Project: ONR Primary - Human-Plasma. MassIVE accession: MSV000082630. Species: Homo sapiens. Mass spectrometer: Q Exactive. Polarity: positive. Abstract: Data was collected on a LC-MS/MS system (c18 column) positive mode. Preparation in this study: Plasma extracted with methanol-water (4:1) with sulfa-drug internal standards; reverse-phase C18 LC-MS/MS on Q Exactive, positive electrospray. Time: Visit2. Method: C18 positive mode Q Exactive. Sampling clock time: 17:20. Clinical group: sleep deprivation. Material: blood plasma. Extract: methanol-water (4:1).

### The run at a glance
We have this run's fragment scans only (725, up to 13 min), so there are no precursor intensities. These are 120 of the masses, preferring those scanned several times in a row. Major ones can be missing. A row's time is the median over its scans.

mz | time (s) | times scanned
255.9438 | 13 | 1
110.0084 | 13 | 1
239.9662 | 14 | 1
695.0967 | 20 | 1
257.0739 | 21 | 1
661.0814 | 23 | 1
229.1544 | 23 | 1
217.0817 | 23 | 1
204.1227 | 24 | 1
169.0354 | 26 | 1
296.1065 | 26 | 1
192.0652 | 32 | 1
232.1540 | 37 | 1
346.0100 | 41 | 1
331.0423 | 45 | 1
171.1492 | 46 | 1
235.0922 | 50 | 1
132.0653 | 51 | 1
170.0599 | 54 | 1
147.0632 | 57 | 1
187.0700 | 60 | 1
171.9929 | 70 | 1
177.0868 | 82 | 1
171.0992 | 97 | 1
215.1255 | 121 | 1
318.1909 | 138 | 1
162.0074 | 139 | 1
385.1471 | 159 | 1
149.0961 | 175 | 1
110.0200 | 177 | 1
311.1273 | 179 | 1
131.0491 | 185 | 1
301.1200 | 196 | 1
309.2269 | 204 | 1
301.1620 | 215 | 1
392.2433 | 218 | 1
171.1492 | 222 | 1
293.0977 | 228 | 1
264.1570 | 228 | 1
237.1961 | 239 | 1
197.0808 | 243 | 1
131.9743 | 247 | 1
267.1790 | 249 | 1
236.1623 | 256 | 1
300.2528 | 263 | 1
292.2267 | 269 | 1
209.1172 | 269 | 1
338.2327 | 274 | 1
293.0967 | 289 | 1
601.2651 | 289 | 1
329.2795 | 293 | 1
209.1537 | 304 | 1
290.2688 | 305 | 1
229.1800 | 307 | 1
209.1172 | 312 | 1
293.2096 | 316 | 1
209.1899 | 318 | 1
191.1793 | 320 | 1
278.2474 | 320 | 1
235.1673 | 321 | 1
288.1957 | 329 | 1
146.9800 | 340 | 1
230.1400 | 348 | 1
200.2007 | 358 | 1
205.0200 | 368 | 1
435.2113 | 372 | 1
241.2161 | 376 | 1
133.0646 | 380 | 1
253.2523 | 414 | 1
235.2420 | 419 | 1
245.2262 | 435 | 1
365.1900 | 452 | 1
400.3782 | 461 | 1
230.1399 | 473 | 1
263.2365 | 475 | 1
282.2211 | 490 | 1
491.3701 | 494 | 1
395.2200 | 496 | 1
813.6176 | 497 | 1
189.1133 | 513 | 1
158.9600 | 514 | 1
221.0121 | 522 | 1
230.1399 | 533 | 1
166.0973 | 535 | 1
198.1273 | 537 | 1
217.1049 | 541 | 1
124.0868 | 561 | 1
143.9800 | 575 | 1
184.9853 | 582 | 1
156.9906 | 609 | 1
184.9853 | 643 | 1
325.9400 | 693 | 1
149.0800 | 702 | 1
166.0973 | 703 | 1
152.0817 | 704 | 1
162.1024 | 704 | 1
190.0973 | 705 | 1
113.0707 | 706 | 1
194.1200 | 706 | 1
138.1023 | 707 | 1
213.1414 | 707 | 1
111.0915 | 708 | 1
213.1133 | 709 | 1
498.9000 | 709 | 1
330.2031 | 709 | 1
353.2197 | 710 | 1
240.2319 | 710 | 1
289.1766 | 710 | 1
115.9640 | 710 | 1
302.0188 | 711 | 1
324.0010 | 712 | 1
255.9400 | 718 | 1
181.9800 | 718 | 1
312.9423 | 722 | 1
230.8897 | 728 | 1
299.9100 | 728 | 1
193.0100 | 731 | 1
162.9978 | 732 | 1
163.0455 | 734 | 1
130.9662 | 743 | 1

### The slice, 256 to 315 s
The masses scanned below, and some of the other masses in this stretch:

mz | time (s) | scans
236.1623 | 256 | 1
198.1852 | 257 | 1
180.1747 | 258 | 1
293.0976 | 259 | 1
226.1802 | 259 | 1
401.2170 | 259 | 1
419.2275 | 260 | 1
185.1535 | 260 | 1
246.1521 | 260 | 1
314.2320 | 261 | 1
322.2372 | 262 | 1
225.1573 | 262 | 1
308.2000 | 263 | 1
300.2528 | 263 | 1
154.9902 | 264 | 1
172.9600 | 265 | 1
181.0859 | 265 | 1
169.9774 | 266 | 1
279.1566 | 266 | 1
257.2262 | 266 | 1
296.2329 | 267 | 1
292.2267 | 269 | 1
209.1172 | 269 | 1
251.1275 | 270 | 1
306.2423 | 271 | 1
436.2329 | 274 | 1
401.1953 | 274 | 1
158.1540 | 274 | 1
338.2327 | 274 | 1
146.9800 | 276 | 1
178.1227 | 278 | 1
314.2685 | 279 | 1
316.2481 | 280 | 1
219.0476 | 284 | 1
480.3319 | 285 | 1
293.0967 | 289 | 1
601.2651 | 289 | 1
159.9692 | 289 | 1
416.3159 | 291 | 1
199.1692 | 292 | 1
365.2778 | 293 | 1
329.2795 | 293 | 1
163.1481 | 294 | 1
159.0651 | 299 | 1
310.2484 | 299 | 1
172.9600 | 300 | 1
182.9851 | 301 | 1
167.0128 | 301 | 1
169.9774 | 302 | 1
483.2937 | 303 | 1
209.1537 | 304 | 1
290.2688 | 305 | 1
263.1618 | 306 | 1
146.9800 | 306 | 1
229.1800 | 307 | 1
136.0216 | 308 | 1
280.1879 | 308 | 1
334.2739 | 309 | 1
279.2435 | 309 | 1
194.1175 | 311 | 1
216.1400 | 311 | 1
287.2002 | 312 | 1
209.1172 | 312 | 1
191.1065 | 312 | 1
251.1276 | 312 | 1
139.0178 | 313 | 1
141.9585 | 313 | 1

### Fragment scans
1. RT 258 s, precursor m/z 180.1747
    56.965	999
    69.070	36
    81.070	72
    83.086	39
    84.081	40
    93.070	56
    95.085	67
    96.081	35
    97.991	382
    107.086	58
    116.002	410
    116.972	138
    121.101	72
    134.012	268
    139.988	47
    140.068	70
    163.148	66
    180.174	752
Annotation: The ion is C12H22N+. Possibly formed in the source. Some main peaks are unassigned, so the spectrum may be mixed.

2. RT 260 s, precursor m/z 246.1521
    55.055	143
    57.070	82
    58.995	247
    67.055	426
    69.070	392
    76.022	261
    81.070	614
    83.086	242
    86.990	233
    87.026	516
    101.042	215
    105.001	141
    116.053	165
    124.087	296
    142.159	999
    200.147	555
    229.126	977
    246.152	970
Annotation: Likely 2-octyl-1,3-thiazolidine-4-carboxylic acid, CCCCCCCCC1NC(C(=O)O)CS1 (C12H23NO2S, [M+H]+). Confidence 0.70. Likely class: Carboxylic acids and derivatives.
Candidates for C12H23NO2S [M+H]+, with the chance of each:
- 2-octyl-1,3-thiazolidine-4-carboxylic acid, CCCCCCCCC1NC(C(=O)O)CS1: 0.70
- something else: 0.30
Peaks:
- 55.055 C4H7+
- 57.070 C4H9+ (*CCCC)
- 58.995 C2H3S+
- 67.055 C5H7+
- 69.070 C5H9+
- 76.022 C2H6NS+
- 81.070 C6H9+
- 83.086 C6H11+
- 86.990 C3H3OS+
- 87.026 C4H7S+
- 101.042 C5H9S+
- 105.001 C3H5O2S+
- 116.053 C5H10NS+
- 142.159 C9H20N+
- 200.147 C11H22NS+ (loss of CH2O2)
- 229.126 C12H21O2S+ (loss of NH3)
- 246.152 C12H24NO2S+ (precursor)

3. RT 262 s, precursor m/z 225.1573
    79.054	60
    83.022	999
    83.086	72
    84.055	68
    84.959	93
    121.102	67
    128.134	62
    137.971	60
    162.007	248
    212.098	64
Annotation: Low-mass fragments fit 83.086 C6H11+. Formula: undetermined. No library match.

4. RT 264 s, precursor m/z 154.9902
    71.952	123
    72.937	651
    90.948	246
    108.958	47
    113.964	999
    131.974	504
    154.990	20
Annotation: Likely inorganic or metal-containing ion. Confidence 0.80.

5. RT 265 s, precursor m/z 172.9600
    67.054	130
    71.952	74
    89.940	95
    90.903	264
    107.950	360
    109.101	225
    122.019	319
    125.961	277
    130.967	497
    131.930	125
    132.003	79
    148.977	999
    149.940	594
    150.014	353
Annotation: Likely inorganic or metal-containing ion. Confidence 0.80.

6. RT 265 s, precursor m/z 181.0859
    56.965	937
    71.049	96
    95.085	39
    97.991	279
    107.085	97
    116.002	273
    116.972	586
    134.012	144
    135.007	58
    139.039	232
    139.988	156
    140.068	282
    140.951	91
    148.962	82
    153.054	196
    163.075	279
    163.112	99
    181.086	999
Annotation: C10H13O3+; most likely C10H12O3 as [M+H]+. No structure assigned. Some main peaks are unassigned, so the spectrum may be mixed.

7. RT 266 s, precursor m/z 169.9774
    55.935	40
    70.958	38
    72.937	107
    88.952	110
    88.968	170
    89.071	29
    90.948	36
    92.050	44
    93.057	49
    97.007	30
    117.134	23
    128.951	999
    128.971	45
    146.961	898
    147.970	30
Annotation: Likely inorganic or metal-containing ion. Confidence 0.80.

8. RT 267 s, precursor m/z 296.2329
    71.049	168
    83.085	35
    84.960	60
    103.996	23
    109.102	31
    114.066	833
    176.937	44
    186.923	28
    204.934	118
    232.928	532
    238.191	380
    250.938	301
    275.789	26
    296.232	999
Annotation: Low-mass fragments fit 114.066 C4H8N3O+, 71.049 C4H7O+. Formula: undetermined. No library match.

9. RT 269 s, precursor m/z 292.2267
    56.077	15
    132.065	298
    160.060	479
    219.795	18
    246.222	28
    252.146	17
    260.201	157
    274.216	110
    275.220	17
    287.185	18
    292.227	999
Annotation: The ion is C18H30NO2+. This scan alone may not settle the call.

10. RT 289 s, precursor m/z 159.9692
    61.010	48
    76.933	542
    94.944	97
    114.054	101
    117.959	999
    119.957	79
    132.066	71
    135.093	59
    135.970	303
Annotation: Likely inorganic or metal-containing ion. Confidence 0.80.

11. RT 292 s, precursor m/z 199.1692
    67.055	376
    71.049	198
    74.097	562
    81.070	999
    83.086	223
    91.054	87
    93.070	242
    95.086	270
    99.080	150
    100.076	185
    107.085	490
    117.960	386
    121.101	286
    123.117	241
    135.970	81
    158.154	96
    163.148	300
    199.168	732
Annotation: C12H23O2+; most likely C12H22O2 as [M+H]+. No structure assigned. Confidence 0.83.
Peaks:
- 67.055 C5H7+
- 71.049 C4H7O+
- 81.070 C6H9+
- 83.086 C6H11+
- 91.054 C7H7+
- 93.070 C7H9+
- 95.086 C7H11+
- 99.080 C6H11O+
- 107.085 C8H11+
- 121.101 C9H13+
- 123.117 C9H15+ (loss of C3H8O2)
- 163.148 C12H19+ (loss of 2 H2O)
- 199.168 C12H23O2+ (precursor)

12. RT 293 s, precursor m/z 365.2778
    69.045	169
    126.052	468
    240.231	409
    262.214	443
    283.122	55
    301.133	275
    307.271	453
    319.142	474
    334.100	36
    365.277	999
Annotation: The ion is C19H38N2NaO3+. Confidence 0.98.
Peaks:
- 69.045 C3H5N2+
- 126.052 C4H9NNaO2+
- 240.231 C15H30NO+
- 262.214 C15H29NNaO+
- 307.271 C17H36N2NaO+ (loss of C2H2O2)
- 365.277 C19H38N2NaO3+ (precursor)

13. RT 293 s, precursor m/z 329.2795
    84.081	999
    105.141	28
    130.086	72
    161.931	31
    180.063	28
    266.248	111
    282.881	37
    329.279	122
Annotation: Tentatively Lauroyl Lysine, CCCCCCCCCCCC(=O)NCCCCC(N)C(=O)O or a related isomer (C18H36N2O3, [M+H]+). Confidence 0.64. Likely class: Carboxylic acids and derivatives.
Peaks:
- 84.081 C5H10N+
- 130.086 C6H12NO2+
- 266.248 C17H32NO+ (loss of CH5NO2)
- 329.279 C18H37N2O3+ (precursor)

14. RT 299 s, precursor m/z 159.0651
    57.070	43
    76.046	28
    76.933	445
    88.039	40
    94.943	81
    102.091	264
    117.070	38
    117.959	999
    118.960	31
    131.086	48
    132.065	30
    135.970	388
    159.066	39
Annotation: Likely inorganic or metal-containing ion. Confidence 0.80.

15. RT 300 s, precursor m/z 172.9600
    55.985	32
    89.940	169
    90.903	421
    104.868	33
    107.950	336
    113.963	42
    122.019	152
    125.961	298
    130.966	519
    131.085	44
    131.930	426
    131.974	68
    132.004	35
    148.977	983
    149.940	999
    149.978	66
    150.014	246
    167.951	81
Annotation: Likely inorganic or metal-containing ion. Confidence 0.80.

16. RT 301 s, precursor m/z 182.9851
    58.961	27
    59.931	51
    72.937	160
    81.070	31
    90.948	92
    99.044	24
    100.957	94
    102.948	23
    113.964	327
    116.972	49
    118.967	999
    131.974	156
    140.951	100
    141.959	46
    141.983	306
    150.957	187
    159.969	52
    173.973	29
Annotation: Likely inorganic or metal-containing ion. Confidence 0.80.

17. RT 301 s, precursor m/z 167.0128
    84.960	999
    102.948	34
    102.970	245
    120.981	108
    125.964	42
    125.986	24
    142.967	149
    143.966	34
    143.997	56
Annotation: Likely inorganic or metal-containing ion. Confidence 0.80.

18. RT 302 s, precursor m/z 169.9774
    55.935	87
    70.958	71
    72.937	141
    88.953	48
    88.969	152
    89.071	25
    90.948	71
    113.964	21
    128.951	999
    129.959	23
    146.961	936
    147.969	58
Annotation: Likely inorganic or metal-containing ion. Confidence 0.80.

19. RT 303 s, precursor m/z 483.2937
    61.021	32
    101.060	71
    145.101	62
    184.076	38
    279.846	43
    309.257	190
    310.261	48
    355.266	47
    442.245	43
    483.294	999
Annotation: Low-mass fragments fit 145.101 C11H13+, 101.060 C5H9O2+. Formula: undetermined. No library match.

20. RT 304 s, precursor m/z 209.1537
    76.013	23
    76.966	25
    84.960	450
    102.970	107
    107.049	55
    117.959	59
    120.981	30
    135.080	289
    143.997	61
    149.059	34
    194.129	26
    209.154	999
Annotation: Ion formula probably C13H21O2+. This scan alone may not settle the call.

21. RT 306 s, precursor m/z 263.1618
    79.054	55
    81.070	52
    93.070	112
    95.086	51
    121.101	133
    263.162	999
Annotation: Ion formula probably C14H24NaO3+. Another ion of the same compound would help confirm this. Confidence 0.82.
Peaks:
- 79.054 C6H7+
- 81.070 C6H9+
- 93.070 C7H9+
- 95.086 C7H11+
- 121.101 C9H13+
- 263.162 C14H24NaO3+ (precursor)

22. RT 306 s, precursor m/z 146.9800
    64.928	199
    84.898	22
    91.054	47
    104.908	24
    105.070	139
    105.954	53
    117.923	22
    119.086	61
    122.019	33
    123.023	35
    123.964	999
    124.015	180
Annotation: Likely inorganic or metal-containing ion. This scan alone may not settle the call. Confidence 0.77.

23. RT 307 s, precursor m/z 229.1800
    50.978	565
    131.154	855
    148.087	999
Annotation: The ion is C13H25O3+. This scan alone may not settle the call.

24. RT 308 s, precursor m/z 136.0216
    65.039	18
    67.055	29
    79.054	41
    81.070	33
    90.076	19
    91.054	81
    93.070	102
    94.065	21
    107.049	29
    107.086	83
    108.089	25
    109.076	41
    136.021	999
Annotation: Ion formula probably C7H6NS+. This spectrum alone may not be enough to confirm it.

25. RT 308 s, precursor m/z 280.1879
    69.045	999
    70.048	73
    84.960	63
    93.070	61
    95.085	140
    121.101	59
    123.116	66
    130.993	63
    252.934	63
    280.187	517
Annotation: The ion is C14H27NNaO3+. Another ion of the same compound would help confirm this.

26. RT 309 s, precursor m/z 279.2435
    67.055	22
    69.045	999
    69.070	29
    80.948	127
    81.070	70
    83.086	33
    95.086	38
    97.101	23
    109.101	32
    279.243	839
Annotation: Formula candidates: C17H31N2O+ 0.63. Top candidate: [M+H]+ of C17H30N2O. Under C17H31N2O+: assigned product ions: 81.070 C6H9+, 69.045 C3H5N2+. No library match.

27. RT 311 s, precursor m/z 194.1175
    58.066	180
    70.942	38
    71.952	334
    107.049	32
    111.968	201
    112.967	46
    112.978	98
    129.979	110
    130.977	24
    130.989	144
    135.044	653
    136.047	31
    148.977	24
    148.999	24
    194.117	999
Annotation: C11H16NO2+; most likely C11H16NO2 as [M]+. No structure assigned.

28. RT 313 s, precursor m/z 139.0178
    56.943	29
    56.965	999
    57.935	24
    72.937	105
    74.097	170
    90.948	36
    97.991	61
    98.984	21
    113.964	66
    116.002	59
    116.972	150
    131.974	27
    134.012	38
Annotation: Likely inorganic or metal-containing ion. Confidence 0.80.

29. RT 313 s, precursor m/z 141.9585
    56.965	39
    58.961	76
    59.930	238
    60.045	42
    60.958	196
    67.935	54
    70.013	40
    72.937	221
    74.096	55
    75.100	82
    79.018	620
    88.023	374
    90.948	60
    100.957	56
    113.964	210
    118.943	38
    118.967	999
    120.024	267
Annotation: Likely inorganic or metal-containing ion. Confidence 0.80.

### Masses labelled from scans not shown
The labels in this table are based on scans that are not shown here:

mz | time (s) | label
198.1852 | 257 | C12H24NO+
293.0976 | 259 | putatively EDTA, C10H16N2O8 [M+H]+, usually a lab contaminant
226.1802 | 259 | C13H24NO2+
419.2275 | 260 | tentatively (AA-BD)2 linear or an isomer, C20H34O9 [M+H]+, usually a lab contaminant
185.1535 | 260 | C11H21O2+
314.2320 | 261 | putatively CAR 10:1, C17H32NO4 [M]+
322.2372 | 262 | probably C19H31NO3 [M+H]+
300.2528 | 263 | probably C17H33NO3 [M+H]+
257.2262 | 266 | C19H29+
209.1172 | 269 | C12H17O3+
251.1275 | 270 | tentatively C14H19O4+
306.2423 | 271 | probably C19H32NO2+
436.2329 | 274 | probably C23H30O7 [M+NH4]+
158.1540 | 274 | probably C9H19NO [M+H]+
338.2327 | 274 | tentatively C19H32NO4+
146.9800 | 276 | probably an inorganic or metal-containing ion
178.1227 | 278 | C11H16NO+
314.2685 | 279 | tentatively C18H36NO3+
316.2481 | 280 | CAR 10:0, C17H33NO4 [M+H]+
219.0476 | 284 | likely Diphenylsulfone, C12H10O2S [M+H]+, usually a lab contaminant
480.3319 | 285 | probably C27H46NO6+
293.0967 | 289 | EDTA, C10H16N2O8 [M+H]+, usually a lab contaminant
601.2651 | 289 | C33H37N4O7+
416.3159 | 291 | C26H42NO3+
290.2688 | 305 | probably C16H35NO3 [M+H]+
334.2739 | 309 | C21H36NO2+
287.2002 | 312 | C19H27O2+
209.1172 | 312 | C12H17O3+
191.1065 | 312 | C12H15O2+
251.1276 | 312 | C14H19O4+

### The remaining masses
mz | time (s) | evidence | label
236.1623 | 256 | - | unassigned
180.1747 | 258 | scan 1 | probably C12H22N+ (the spectrum may be mixed)
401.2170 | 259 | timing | probably [M+H-H2O]+ of the molecule that gives 419.2275 (tentatively (AA-BD)2 linear or an isomer), usually a lab contaminant
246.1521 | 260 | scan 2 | likely 2-octyl-1,3-thiazolidine-4-carboxylic acid, C12H23NO2S [M+H]+
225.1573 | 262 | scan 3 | unassigned
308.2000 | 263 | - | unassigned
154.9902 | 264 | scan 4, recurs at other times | probably an inorganic or metal-containing ion (perhaps background, or a peak's tail)
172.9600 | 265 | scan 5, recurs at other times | probably an inorganic or metal-containing ion (perhaps background, or a peak's tail)
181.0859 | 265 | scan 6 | probably C10H12O3 [M+H]+ (the spectrum may be mixed)
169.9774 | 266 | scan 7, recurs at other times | probably an inorganic or metal-containing ion (perhaps background, or a peak's tail)
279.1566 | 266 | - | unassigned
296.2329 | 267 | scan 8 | unassigned
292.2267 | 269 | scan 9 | probably C18H30NO2+
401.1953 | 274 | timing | probably [M+H-H2O]+ of the molecule that gives 436.2329 (C23H30O7)
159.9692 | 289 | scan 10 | probably an inorganic or metal-containing ion
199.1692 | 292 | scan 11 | probably C12H22O2 [M+H]+
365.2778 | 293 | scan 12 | C19H38N2NaO3+
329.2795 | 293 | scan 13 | tentatively Lauroyl Lysine or an isomer, C18H36N2O3 [M+H]+
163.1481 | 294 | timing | probably [M+H-2H2O]+ of the molecule that gives 199.1692 (C12H22O2)
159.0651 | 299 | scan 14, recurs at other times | probably an inorganic or metal-containing ion (perhaps background, or a peak's tail)
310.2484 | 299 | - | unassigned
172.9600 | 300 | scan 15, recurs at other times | probably an inorganic or metal-containing ion (perhaps background, or a peak's tail)
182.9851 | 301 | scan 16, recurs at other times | probably an inorganic or metal-containing ion (perhaps background, or a peak's tail)
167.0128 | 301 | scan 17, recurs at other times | probably an inorganic or metal-containing ion (perhaps background, or a peak's tail)
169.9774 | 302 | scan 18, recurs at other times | probably an inorganic or metal-containing ion (perhaps background, or a peak's tail)
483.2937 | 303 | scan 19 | unassigned
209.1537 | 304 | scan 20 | tentatively C13H21O2+
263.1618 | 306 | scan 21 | tentatively C14H24NaO3+
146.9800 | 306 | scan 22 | probably an inorganic or metal-containing ion
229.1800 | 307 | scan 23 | probably C13H25O3+
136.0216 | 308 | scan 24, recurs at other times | tentatively C7H6NS+ (perhaps background, or a peak's tail)
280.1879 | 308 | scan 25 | probably C14H27NNaO3+
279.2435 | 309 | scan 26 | unassigned
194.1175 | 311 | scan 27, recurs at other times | probably C11H16NO2 [M]+ (perhaps background, or a peak's tail)
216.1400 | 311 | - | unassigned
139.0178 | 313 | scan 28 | probably an inorganic or metal-containing ion
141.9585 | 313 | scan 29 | probably an inorganic or metal-containing ion

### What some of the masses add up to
- At 260 s, 2 masses probably come from one molecule, tentatively (AA-BD)2 linear or an isomer (C20H34O9), usually a lab contaminant: 419.2275 [M+H]+ and 401.2170 [M+H-H2O]+.
- At 274 s, 2 masses probably come from one molecule, C23H30O7: 436.2329 [M+NH4]+ and 401.1953 [M+H-H2O]+.
- At 292 s, 2 masses probably come from one molecule, C12H22O2: 199.1692 [M+H]+ and 163.1481 [M+H-2H2O]+.